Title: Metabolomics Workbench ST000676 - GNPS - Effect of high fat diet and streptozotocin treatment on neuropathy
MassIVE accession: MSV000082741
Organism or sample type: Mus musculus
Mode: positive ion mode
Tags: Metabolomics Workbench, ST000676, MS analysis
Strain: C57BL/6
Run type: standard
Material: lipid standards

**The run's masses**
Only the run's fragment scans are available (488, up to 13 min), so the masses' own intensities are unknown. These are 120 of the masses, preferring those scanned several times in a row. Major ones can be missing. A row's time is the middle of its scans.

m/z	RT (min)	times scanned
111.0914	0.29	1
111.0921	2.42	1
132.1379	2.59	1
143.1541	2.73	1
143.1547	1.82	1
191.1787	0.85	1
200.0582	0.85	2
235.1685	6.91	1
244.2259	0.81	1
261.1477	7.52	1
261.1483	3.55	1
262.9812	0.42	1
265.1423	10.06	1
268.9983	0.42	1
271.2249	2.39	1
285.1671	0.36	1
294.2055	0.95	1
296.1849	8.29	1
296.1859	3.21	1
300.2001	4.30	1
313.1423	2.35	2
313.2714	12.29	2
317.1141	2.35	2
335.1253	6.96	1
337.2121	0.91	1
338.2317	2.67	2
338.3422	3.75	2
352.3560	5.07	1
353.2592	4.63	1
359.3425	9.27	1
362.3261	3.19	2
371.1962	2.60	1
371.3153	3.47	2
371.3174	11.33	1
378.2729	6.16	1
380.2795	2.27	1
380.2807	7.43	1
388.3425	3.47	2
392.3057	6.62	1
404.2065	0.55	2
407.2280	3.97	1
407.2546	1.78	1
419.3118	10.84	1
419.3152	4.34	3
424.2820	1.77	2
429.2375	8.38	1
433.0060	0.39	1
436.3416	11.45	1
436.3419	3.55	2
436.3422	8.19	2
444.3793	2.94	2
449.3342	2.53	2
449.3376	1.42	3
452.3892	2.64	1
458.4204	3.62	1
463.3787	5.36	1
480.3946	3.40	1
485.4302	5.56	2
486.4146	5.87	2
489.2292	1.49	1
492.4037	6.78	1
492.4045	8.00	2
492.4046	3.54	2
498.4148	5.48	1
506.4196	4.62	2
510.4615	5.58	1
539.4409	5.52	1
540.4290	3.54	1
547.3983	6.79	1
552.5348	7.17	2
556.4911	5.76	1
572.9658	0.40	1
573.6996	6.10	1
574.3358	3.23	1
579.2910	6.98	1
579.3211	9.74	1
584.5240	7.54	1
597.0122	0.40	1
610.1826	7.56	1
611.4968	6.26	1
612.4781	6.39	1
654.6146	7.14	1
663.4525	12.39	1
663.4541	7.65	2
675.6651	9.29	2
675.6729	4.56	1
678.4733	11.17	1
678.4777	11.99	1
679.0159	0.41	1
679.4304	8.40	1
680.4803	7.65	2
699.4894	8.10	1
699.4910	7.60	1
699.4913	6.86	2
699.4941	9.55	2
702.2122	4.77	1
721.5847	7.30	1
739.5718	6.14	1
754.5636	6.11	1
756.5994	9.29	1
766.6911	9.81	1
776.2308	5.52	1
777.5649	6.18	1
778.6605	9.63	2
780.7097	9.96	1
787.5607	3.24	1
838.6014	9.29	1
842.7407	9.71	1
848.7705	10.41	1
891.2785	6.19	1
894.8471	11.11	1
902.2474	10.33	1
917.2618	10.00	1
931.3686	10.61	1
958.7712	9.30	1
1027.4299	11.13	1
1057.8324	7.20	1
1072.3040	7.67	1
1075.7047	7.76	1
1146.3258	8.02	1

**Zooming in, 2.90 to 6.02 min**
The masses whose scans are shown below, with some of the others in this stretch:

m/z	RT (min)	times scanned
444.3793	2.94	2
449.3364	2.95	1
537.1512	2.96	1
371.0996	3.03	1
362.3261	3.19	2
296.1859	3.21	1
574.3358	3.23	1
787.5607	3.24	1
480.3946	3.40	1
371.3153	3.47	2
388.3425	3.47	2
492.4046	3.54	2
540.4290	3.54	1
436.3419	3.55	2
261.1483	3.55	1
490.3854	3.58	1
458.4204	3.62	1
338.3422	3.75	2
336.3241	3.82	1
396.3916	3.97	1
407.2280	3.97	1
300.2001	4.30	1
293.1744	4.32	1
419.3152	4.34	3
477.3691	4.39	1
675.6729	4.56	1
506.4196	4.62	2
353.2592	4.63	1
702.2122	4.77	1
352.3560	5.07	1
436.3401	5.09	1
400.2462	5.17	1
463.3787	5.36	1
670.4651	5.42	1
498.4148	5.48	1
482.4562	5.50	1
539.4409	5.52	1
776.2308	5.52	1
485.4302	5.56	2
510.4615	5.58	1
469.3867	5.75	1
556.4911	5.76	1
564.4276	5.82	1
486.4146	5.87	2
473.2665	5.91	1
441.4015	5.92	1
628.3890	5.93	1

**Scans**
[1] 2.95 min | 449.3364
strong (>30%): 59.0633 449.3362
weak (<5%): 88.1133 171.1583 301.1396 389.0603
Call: Ion formula probably C26H45N2O4+. Another ion of the same compound would help confirm this.

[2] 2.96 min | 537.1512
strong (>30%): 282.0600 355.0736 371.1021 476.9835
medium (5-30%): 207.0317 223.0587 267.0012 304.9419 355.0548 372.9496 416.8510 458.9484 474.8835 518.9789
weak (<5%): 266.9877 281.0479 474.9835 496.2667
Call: Likely siloxane background ion. A better scan would help confirm this.

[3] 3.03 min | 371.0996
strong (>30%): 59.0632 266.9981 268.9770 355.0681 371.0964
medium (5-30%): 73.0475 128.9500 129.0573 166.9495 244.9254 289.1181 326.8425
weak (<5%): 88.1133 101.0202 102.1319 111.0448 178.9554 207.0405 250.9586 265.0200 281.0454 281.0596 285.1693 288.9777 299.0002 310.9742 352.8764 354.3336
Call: Likely siloxane background ion.

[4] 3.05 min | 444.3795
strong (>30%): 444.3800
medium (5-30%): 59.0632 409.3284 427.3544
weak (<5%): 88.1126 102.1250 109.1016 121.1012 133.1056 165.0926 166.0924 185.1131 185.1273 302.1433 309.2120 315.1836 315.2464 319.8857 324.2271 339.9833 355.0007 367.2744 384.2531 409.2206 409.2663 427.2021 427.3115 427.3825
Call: Mass differences fit NH3 to 427.3544. Small ions: 88.1126 C5H14N+.

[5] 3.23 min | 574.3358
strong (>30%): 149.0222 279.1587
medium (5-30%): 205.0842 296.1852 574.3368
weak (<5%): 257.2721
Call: Ion formula probably C32H48NO8+. Another ion of the same compound would help confirm this.
Assigned peaks:
  149.0222 C8H5O3+
  205.0842 C12H13O3+
  279.1587 C16H23O4+
  296.1852 C16H26NO4+
  574.3368 precursor

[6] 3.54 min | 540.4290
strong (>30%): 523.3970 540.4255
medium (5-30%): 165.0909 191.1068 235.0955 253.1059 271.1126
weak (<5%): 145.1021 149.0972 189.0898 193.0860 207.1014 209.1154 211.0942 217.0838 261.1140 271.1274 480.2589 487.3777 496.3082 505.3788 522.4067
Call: Ion formula probably C31H58NO6+.
Assigned peaks:
  165.0909 C10H13O2+
  191.1068 C12H15O2+
  193.0860 C11H13O3+
  207.1014 C12H15O3+
  211.0942 C11H15O4+
  235.0955 C13H15O4+
  253.1059 C13H17O5+
  523.3970 C31H55O6+ loss of NH3
  540.4255 precursor

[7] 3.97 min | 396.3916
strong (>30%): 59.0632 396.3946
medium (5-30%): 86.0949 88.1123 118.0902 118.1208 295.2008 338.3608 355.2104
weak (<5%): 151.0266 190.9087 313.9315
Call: Small ions: 118.1208 C6H16NO+, 88.1123 C5H14N+, 86.0949 C5H12N+.

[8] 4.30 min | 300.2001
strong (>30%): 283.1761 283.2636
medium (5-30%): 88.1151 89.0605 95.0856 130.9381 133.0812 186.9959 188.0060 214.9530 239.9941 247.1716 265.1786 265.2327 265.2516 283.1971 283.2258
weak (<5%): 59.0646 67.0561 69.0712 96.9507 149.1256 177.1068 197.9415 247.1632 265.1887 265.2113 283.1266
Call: Small ions: 95.0856 C7H11+, 89.0605 C4H9O2+.

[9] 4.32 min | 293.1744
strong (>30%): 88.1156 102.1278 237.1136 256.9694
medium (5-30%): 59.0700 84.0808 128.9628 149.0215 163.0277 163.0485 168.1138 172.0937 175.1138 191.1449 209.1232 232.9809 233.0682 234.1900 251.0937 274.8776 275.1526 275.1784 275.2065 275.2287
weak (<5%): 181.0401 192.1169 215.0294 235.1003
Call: Ion formula probably C17H25O4+. Possibly formed in the source.

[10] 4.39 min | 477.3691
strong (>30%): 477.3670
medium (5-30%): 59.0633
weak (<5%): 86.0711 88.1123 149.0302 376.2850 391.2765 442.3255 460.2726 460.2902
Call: Ion formula probably C28H49N2O4+. Another ion of the same compound would help confirm this.

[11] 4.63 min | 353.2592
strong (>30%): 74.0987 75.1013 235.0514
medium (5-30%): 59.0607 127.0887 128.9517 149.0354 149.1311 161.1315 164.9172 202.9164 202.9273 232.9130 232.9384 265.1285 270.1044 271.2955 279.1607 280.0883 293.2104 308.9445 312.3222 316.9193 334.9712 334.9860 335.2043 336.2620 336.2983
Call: Small ions: 59.0607 C2H7N2+.

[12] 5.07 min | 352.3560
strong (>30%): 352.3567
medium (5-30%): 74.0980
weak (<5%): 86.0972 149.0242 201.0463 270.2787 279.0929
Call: Ion formula probably C23H46NO+. A better scan would help confirm this.

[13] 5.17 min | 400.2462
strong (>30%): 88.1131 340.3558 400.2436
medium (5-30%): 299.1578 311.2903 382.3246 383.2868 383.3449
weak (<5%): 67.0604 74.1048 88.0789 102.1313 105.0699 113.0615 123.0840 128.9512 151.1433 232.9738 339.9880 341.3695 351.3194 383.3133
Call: The ion is C22H35NNaO4+. Another ion of the same compound would help confirm this.

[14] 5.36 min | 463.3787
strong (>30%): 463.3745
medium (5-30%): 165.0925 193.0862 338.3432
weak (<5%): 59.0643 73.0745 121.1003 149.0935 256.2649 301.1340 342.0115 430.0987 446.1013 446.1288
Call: Ion formula probably C27H52NaO4+. Another ion of the same compound would help confirm this.

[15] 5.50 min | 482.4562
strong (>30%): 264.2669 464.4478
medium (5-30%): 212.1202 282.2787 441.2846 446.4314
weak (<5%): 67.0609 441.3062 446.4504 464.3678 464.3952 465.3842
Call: ceramide; Cer 18:1;O2/12:0; C30H59NO3; [M+H]+. Double-bond positions are not determined.
Assigned peaks:
  264.2669 C18H34N+
  282.2787 C18H36NO+
  446.4314 C30H56NO+ loss of 2 H2O
  464.4478 C30H58NO2+ loss of H2O

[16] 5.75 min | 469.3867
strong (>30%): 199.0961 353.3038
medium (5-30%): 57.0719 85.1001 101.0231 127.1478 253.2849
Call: The ion is C28H53O5+. Another ion of the same compound would help confirm this.
Assigned peaks:
  85.1001 C6H13+
  101.0231 C4H5O3+
  127.1478 C9H19+
  199.0961 C10H15O4+
  353.3038 C22H41O3+ loss of C6H12O2

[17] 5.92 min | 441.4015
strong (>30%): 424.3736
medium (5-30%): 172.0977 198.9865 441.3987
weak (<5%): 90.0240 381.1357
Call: Mass differences fit NH3 to 424.3736. Candidate ion formulas, none certain: C26H53N2O3+ 0.71. If right, neutral C26H52N2O3, [M+H]+. Assuming C26H53N2O3+: fragment formulas: 424.3736 C26H50NO3+, 172.0977 C8H14NO3+.

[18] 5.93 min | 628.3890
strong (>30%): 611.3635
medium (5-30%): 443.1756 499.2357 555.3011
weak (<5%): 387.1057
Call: Mass differences fit NH3 to 611.3635. Candidate ion formulas, none certain: C29H58NO13+ 0.47.

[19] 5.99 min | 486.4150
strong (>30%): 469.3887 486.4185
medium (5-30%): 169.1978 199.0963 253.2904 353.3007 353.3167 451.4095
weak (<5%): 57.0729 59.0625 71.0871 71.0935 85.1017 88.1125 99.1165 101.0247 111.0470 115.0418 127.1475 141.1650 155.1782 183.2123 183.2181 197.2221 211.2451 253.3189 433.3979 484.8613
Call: C28H56NO5+; most likely C28H52O5 as [M+NH4]+. No structure assigned.
Assigned peaks:
  85.1017 C6H13+
  199.0963 C10H15O4+
  253.2904 C18H37+
  353.3007 C22H41O3+ loss of C6H15NO2
  353.3167 C26H41+
  469.3887 C28H53O5+ loss of NH3
  486.4185 precursor

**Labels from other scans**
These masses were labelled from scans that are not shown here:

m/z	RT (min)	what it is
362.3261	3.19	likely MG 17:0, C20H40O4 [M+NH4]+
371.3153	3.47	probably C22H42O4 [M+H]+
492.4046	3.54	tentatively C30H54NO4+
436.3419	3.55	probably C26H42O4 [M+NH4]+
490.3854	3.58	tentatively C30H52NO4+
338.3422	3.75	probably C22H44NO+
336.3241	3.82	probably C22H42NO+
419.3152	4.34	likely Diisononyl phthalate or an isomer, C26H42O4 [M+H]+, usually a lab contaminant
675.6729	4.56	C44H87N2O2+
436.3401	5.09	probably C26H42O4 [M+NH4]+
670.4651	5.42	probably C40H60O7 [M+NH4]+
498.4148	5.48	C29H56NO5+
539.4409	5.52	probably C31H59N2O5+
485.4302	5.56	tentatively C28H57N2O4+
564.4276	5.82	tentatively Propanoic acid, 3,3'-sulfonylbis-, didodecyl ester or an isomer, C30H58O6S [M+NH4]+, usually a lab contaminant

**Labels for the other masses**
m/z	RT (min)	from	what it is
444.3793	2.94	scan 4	unlabelled
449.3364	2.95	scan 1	tentatively C26H45N2O4+
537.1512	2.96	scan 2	probably a siloxane background ion
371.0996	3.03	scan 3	probably a siloxane background ion
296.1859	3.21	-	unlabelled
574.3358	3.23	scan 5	tentatively C32H48NO8+
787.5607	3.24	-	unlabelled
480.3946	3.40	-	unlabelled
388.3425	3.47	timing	probably [M+NH4]+ of the molecule that gives 371.3153 (C22H42O4)
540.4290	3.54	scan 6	tentatively C31H58NO6+
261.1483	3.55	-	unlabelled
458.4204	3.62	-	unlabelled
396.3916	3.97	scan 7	unlabelled
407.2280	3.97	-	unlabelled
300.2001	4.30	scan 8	unlabelled
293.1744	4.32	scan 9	tentatively C17H25O4+
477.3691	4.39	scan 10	tentatively C28H49N2O4+
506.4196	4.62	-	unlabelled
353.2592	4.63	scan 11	unlabelled
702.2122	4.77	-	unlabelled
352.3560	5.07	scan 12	tentatively C23H46NO+
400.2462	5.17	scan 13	probably C22H35NNaO4+
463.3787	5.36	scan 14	tentatively C27H52NaO4+
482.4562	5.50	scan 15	Cer 18:1;O2/12:0, C30H59NO3 [M+H]+
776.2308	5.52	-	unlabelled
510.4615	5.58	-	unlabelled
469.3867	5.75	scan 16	probably C28H53O5+
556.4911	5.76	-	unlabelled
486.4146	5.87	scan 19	probably C28H52O5 [M+NH4]+
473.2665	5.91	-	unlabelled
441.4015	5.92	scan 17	unlabelled
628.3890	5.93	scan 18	unlabelled

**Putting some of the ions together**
- At 3.47 min, 2 masses probably come from one molecule, C22H42O4: 371.3153 [M+H]+ and 388.3425 [M+NH4]+.